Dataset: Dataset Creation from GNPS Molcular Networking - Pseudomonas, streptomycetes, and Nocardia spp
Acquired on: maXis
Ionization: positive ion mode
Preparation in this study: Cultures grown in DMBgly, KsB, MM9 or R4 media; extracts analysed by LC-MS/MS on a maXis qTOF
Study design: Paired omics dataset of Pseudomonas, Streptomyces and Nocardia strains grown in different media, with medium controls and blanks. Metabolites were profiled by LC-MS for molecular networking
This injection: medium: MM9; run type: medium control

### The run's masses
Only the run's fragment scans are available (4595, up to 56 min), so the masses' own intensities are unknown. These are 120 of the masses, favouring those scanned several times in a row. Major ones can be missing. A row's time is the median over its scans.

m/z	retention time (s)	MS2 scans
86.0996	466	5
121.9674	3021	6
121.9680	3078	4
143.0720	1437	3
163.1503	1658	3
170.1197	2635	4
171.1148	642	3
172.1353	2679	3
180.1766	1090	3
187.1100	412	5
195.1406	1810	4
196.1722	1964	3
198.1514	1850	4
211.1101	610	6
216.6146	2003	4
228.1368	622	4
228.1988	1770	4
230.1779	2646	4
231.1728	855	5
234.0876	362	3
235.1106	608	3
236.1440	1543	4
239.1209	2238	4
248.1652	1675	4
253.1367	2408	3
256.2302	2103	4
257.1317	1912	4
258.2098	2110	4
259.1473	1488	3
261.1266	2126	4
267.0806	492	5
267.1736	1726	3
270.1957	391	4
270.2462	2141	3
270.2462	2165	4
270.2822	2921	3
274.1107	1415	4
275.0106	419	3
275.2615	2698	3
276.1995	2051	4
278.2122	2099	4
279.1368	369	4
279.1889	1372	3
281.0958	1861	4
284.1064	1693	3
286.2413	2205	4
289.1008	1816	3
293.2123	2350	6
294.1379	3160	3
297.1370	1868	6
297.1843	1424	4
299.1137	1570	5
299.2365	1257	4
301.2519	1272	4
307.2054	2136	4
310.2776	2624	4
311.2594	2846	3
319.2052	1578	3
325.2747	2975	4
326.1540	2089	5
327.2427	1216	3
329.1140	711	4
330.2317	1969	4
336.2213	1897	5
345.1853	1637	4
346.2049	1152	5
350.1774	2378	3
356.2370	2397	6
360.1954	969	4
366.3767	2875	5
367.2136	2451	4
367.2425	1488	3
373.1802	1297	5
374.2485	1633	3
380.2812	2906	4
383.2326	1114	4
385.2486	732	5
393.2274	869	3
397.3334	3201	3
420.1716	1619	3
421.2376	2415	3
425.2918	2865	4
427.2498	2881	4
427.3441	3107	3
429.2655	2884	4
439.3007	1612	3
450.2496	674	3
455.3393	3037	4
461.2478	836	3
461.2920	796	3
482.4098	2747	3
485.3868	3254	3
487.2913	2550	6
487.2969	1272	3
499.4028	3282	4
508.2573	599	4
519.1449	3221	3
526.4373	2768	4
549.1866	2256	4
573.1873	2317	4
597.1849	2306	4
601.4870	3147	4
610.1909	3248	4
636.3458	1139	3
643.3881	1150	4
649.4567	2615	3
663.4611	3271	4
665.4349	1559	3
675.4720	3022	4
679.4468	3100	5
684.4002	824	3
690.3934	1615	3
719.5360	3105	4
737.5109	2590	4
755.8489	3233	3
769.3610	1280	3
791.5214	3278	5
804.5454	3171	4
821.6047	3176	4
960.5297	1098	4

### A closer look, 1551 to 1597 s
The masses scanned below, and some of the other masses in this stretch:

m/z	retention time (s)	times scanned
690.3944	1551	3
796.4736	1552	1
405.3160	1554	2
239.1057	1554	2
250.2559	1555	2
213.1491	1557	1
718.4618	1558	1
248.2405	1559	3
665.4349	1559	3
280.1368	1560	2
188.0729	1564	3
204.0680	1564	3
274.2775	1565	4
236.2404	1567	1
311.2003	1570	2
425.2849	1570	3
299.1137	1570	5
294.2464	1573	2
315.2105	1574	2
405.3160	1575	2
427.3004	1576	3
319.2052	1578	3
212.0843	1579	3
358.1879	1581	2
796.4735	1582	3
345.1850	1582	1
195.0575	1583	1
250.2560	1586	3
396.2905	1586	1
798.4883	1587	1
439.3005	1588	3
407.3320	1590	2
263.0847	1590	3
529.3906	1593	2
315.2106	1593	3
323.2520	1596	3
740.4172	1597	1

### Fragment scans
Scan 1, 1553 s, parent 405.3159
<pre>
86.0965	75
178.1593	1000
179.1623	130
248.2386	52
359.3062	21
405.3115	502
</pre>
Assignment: Tentative formulas, best first: C24H41N2O3+, score 0.60. Top candidate: [M+H]+ of C24H40N2O3. Assuming C24H41N2O3+: fragments: 178.1593 C12H20N+, 86.0965 C5H12N+.

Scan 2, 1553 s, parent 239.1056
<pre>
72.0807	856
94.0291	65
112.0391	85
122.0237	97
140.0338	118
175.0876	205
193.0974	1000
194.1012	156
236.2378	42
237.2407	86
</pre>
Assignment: C11H15N2O4+; most likely C11H14N2O4 as [M+H]+. No structure assigned. (p = 0.95). Likely class: Carboxylic acids and derivatives.
Chance of each structure for C11H14N2O4 [M+H]+: CC(C)C(NC(=O)c1cccc(=O)[nH]1)C(=O)O (8%); CC(C)C(NC(=O)c1ccc[nH]c1=O)C(=O)O (5%); something else (87%)
Fragment ions: 72.0807 C4H10N+; 94.0291 C5H4NO+; 112.0391 C5H6NO2+; 122.0237 C6H4NO2+; 140.0338 C6H6NO3+ (loss of C5H9NO); 175.0876 C10H11N2O+ (loss of CH2O2 + H2O); 193.0974 C10H13N2O2+ (loss of CH2O2)

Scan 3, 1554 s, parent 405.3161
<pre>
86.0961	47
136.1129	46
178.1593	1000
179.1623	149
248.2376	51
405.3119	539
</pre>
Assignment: Tentative formulas, best first: C24H41N2O3+, score 0.48.

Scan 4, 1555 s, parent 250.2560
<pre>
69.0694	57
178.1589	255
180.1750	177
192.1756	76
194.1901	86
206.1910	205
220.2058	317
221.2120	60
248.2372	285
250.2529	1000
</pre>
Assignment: C17H32N+; most likely C17H31N as [M+H]+. No structure assigned. (p = 0.75).
Fragment ions: 69.0694 C5H9+; 178.1589 C12H20N+ (loss of C5H12); 180.1750 C12H22N+ (loss of C5H10); 192.1756 C13H22N+ (loss of C4H10); 194.1901 C13H24N+ (loss of C4H8); 206.1910 C14H24N+ (loss of C3H8); 220.2058 C15H26N+ (loss of C2H6); 250.2529 precursor

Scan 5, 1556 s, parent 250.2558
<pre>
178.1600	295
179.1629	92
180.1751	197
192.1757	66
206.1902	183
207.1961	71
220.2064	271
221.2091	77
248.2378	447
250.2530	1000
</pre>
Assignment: C17H32N+; most likely C17H31N as [M+H]+. No structure assigned. (p = 0.74).
Fragment ions: 178.1600 C12H20N+ (loss of C5H12); 180.1751 C12H22N+ (loss of C5H10); 192.1757 C13H22N+ (loss of C4H10); 206.1902 C14H24N+ (loss of C3H8); 220.2064 C15H26N+ (loss of C2H6); 250.2530 precursor

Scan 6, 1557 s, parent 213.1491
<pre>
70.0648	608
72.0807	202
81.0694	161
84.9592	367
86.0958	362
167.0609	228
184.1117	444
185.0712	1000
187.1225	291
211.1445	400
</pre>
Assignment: By mass alone: 81.0694 C6H9+.

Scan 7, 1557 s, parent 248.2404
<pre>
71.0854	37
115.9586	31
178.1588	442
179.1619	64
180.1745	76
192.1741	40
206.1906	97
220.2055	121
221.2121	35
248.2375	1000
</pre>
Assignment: Mass differences fit C3H6 to 206.1906, C5H8 to 180.1745. Tentative formulas, best first: C17H30N+, score 0.63. Assuming C17H30N+: assigned product ions: 220.2055 C15H26N+, 206.1906 C14H24N+, 192.1741 C13H22N+, 180.1745 C12H22N+, 178.1588 C12H20N+, 71.0854 C5H11+.

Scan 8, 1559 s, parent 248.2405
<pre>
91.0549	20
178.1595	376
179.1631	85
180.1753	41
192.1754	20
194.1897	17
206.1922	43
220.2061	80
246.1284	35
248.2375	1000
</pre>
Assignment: Mass differences fit C2H4 to 220.2061, C3H6 to 206.1922, C5H8 to 180.1753. Tentative formulas, best first: C17H30N+, score 0.53. Assuming C17H30N+: fragment formulas: 220.2061 C15H26N+, 194.1897 C13H24N+, 192.1754 C13H22N+, 180.1753 C12H22N+, 178.1595 C12H20N+, 91.0549 C7H7+.

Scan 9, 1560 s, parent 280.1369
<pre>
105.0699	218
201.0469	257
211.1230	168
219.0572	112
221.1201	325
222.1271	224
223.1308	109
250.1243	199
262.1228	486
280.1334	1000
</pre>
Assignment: Tentative composition C18H18NO2+. (p = 0.51).
Fragment ions: 105.0699 C8H9+; 221.1201 C16H15N+•; 222.1271 C16H16N+ (loss of C2H2O2); 262.1228 C18H16NO+ (loss of H2O); 280.1334 precursor

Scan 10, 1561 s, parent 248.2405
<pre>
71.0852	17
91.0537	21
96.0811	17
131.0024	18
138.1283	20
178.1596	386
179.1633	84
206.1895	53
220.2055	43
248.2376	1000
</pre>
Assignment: Tentative formulas, best first: C17H30N+, score 0.56. Assuming C17H30N+: fragments: 220.2055 C15H26N+, 178.1596 C12H20N+, 138.1283 C9H16N+, 96.0811 C6H10N+, 91.0537 C7H7+, 71.0852 C5H11+.

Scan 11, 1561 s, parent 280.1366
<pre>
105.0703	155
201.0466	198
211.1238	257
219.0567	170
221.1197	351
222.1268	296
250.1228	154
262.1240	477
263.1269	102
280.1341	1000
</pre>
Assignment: Tentative composition C18H18NO2+.

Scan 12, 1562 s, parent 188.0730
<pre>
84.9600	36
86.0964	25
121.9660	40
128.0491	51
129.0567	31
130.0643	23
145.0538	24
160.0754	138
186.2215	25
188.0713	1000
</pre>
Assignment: Tentative composition C11H10NO2+.

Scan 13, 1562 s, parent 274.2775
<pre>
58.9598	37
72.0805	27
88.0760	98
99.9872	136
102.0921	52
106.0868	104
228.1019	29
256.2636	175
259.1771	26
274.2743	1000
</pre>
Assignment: [M+H]+ of C16H35NO2; a weak lead is Lauryldiethanolamine, CCCCCCCCCCCCN(CCO)CCO or something close to it. (p = 0.58).
Fragment ions: 72.0805 C4H10N+; 88.0760 C4H10NO+; 102.0921 C5H12NO+; 106.0868 C4H12NO2+; 256.2636 C16H34NO+ (loss of H2O); 274.2743 precursor

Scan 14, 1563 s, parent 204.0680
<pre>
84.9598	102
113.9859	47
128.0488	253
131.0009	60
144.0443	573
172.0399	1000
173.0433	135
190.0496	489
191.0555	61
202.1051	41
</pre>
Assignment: Mass differences fit CH4O to 172.0399, C2H4O2 to 144.0443. Tentative formulas, best first: C11H10NO3+, score 0.80. Assuming C11H10NO3+: assigned product ions: 190.0496 C10H8NO3+, 172.0399 C10H6NO2+, 144.0443 C9H6NO+, 128.0488 C9H6N+.

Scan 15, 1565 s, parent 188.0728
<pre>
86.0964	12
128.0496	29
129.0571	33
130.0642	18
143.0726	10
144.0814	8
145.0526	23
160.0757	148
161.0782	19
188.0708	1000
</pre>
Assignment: Ion formula C11H10NO2+; adduct and structure open. (p = 1.00).
Fragment ions: 128.0496 C9H6N+ (loss of C2H4O2); 129.0571 C9H7N+•; 144.0814 C10H10N+ (loss of CO2); 145.0526 C9H7NO+•; 160.0757 C10H10NO+ (loss of CO); 188.0708 precursor

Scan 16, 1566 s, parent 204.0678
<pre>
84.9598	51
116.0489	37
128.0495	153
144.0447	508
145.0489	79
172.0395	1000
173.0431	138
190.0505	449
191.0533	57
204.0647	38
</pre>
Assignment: C11H10NO3+; most likely C11H9NO3 as [M+H]+. No structure assigned. (p = 0.99).
Fragment ions: 128.0495 C9H6N+ (loss of C2H4O3); 144.0447 C9H6NO+ (loss of C2H4O2); 172.0395 C10H6NO2+ (loss of CH4O); 190.0505 C10H8NO3+ (loss of CH2); 204.0647 precursor

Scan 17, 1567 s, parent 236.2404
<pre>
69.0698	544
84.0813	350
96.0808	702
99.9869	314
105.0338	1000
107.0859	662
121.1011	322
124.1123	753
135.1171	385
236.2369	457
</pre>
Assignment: Tentative composition C16H30N+. The call may need more than this one scan. (p = 0.73).
Fragment ions: 69.0698 C5H9+; 84.0813 C5H10N+; 96.0808 C6H10N+; 107.0859 C8H11+; 121.1011 C9H13+; 124.1123 C8H14N+; 135.1171 C10H15+; 236.2369 precursor

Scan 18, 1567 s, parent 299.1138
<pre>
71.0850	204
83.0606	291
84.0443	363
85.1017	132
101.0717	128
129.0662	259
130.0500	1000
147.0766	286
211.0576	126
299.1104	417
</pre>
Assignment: By mass alone: 147.0766 C5H11N2O3+, 130.0500 C5H8NO3+, 129.0662 C5H9N2O2+, 101.0717 C4H9N2O+, 85.1017 C6H13+, 84.0443 C4H6NO+, 83.0606 C4H7N2+, 71.0850 C5H11+.

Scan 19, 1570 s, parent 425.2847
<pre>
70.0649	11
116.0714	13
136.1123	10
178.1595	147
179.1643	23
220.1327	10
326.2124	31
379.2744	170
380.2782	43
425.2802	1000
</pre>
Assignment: C26H37N2O3+; most likely C26H36N2O3 as [M+H]+. No structure assigned. (p = 0.83).
Fragment ions: 70.0649 C4H8N+; 116.0714 C5H10NO2+; 136.1123 C9H14N+; 178.1595 C12H20N+; 220.1327 C13H18NO2+; 326.2124 C21H28NO2+ (loss of C5H9NO); 379.2744 C25H35N2O+ (loss of CH2O2); 425.2802 precursor

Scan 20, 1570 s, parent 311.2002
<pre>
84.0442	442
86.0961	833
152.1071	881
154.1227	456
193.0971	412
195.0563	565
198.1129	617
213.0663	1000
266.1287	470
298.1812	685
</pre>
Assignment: By mass alone: 86.0961 C5H12N+, 84.0442 C4H6NO+.

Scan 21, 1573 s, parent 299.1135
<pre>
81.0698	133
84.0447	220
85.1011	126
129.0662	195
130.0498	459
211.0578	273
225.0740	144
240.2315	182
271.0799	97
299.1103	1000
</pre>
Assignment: Mass differences fit C2H4 to 271.0799. By mass alone: 130.0498 C5H8NO3+, 129.0662 C5H9N2O2+, 85.1011 C6H13+, 84.0447 C4H6NO+, 81.0698 C6H9+.

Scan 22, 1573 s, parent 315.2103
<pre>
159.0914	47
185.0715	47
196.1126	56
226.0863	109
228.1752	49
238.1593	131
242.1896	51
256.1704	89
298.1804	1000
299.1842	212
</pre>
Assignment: C19H27N2O2+ fits the precursor's mass; [M+H]+ of C19H26N2O2. Structure not assigned.
Fragment ions: 159.0914 C10H11N2+; 185.0715 C11H9N2O+; 196.1126 C14H14N+; 228.1752 C16H22N+ (loss of C3H5NO2); 238.1593 C17H20N+ (loss of C2H7NO2); 242.1896 C17H24N+ (loss of C2H3NO2); 256.1704 C17H22NO+ (loss of C2H5NO); 298.1804 C19H24NO2+ (loss of NH3)

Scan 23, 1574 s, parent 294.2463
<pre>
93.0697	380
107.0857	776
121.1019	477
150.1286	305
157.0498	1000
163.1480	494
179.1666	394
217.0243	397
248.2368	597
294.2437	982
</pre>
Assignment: By mass alone: 93.0697 C7H9+.

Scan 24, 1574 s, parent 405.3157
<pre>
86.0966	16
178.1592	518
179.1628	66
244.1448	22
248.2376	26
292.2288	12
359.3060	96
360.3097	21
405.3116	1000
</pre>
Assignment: Mass differences fit CH2O2 to 359.3060. Tentative formulas, best first: C24H41N2O3+, score 0.58. Top candidate: [M+H]+ of C24H40N2O3. Assuming C24H41N2O3+: fragments: 359.3060 C23H39N2O+, 248.2376 C17H30N+, 178.1592 C12H20N+.

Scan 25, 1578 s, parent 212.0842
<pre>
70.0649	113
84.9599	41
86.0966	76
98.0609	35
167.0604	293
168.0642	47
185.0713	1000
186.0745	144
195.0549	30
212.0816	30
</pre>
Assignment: C12H10N3O+; most likely C12H9N3O as [M+H]+. No structure assigned. This scan alone may not settle the call. (p = 0.92).
Chance of each structure for C12H9N3O [M+H]+: 9H-Pyrido[3,4-b]indole-1-carboxamide, NC(=O)c1nccc2c1[nH]c1ccccc12 (23%); 9H-pyrido[3,4-b]indole-3-carboxamide, NC(=O)c1cc2c(cn1)[nH]c1ccccc12 (11%); something else (66%)
Fragment ions: 167.0604 C11H7N2+ (loss of CH3NO); 185.0713 C11H9N2O+ (loss of HCN); 212.0816 precursor

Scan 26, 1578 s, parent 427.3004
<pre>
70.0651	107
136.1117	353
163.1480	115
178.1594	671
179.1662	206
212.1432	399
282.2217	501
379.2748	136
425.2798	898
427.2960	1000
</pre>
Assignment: Tentative composition C26H39N2O3+. (p = 0.63).
Fragment ions: 70.0651 C4H8N+; 136.1117 C9H14N+; 163.1480 C12H19+; 178.1594 C12H20N+; 212.1432 C15H18N+; 282.2217 C20H28N+; 379.2748 C25H35N2O+ (loss of CH4O2); 427.2960 precursor

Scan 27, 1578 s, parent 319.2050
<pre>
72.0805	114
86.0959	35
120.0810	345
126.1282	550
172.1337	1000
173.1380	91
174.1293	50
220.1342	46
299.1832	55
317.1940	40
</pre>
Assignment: Tentative formulas, best first: C18H27N2O3+, score 0.69. Top candidate: [M+H]+ of C18H26N2O3. Assuming C18H27N2O3+: peaks explained: 220.1342 C13H18NO2+, 172.1337 C9H18NO2+, 126.1282 C8H16N+, 120.0810 C8H10N+, 72.0805 C4H10N+.

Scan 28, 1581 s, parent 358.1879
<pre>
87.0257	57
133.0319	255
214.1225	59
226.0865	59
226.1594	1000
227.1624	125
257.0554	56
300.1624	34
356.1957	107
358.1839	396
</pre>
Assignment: Tentative formulas, best first: C21H28NO2S+, score 0.34.

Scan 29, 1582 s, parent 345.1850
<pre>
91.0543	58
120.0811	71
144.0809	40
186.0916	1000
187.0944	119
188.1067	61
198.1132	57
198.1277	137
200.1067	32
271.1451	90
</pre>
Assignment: By mass alone: 120.0811 C8H10N+, 91.0543 C7H7+. Tentative formulas, best first: C19H25N2O4+, score 0.17.

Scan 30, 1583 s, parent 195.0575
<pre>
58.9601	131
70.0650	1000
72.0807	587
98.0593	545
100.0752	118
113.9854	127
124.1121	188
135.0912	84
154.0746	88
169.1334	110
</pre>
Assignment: Appears at about the same time as scan 25, and the two masses fit one molecule, C12H9N3O, as [M+H]+ there and [M+H-NH3]+ here. That would make the ion C12H7N2O+.

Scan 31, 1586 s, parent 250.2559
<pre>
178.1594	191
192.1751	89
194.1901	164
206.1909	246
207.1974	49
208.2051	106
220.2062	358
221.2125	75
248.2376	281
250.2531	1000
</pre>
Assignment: C17H32N+; most likely C17H31N as [M+H]+. No structure assigned. (p = 0.75).
Fragment ions: 178.1594 C12H20N+ (loss of C5H12); 192.1751 C13H22N+ (loss of C4H10); 194.1901 C13H24N+ (loss of C4H8); 206.1909 C14H24N+ (loss of C3H8); 220.2062 C15H26N+ (loss of C2H6); 250.2531 precursor

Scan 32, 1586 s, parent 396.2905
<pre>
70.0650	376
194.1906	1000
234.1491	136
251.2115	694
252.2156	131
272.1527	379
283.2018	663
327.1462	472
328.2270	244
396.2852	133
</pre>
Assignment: By mass alone: 70.0650 C4H8N+.

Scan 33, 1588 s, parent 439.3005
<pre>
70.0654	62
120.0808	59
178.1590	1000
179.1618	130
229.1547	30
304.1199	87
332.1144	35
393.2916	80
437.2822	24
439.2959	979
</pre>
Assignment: By mass alone: 120.0808 C8H10N+, 70.0654 C4H8N+.

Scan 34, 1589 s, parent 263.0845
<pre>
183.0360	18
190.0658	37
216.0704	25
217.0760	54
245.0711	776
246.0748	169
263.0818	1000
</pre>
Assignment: C16H11N2O2+; most likely C16H10N2O2 as [M+H]+. No structure assigned. (p = 0.91).
Chance of each structure for C16H10N2O2 [M+H]+: 5,12-dihydroquinolino[4,3-b]quinoline-6,7-dione, O=c1[nH]c2ccccc2c2[nH]c3ccccc3c(=O)c12 (10%); 5,8-dihydroquinolino[3,4-c]quinoline-6,7-dione, O=c1[nH]c2ccccc2c2c1c(=O)[nH]c1ccccc12 (8%); 6H-indolo[2,3-b]quinoline-4-carboxylic acid, O=C(O)c1cccc2cc3c(nc12)[nH]c1ccccc13 (5%); something else (77%)
Fragment ions: 190.0658 C14H8N+ (loss of C2H3NO2); 217.0760 C15H9N2+ (loss of CH2O2); 245.0711 C16H9N2O+ (loss of H2O); 263.0818 precursor

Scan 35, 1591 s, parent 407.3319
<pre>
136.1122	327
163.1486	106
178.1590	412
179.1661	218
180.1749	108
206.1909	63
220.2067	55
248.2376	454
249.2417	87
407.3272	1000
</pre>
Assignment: By mass alone: 163.1486 C12H19+, 136.1122 C9H14N+. Tentative formulas, best first: C24H43N2O3+, score 0.48.

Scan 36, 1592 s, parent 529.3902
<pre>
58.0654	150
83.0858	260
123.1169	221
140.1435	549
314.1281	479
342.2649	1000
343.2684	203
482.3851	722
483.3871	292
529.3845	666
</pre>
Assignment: Tentative composition C28H53N2O7+. (p = 0.58).
Fragment ions: 58.0654 C3H8N+; 83.0858 C6H11+; 123.1169 C9H15+; 140.1435 C9H18N+; 342.2649 C19H36NO4+; 529.3845 precursor

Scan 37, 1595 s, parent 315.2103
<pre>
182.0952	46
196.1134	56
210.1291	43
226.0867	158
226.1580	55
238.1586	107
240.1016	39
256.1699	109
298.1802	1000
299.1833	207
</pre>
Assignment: Mass differences fit NH3 to 298.1802. Tentative formulas, best first: C19H27N2O2+, score 0.94. Top candidate: [M+H]+ of C19H26N2O2. Assuming C19H27N2O2+: fragments: 298.1802 C19H24NO2+, 256.1699 C17H22NO+, 238.1586 C17H20N+.

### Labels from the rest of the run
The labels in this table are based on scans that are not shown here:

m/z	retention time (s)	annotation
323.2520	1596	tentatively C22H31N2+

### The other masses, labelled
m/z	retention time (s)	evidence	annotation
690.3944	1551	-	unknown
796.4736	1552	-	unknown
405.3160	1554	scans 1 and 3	unknown
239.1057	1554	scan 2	probably C11H14N2O4 [M+H]+
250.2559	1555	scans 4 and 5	probably C17H31N [M+H]+
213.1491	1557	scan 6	unknown
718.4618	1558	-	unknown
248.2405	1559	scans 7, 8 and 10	unknown
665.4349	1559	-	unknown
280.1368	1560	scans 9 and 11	tentatively C18H18NO2+
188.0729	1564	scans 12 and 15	tentatively C11H10NO2+
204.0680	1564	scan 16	probably C11H9NO3 [M+H]+
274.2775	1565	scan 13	tentatively Lauryldiethanolamine or an isomer, C16H35NO2 [M+H]+, usually a lab contaminant
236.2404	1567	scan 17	tentatively C16H30N+
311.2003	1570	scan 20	unknown
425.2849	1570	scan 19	probably C26H36N2O3 [M+H]+
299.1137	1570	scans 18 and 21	unknown
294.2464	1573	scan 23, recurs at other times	unknown (perhaps background, or a peak's tail)
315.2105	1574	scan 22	probably C19H26N2O2 [M+H]+
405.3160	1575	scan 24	unknown
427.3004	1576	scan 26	tentatively C26H39N2O3+
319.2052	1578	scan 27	unknown
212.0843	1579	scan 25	probably C12H9N3O [M+H]+
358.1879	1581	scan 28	unknown
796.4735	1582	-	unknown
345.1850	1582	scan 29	unknown
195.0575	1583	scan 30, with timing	probably [M+H-NH3]+ of the molecule that gives 212.0843 (C12H9N3O)
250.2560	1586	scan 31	probably C17H31N [M+H]+
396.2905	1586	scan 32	unknown
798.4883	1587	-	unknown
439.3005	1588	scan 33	unknown
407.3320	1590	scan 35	unknown
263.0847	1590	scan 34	probably C16H10N2O2 [M+H]+
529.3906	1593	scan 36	tentatively C28H53N2O7+
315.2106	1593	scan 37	unknown
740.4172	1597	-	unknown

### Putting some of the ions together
- At 1579 s, 2 masses probably come from one molecule, C12H9N3O: 212.0843 [M+H]+ and 195.0575 [M+H-NH3]+.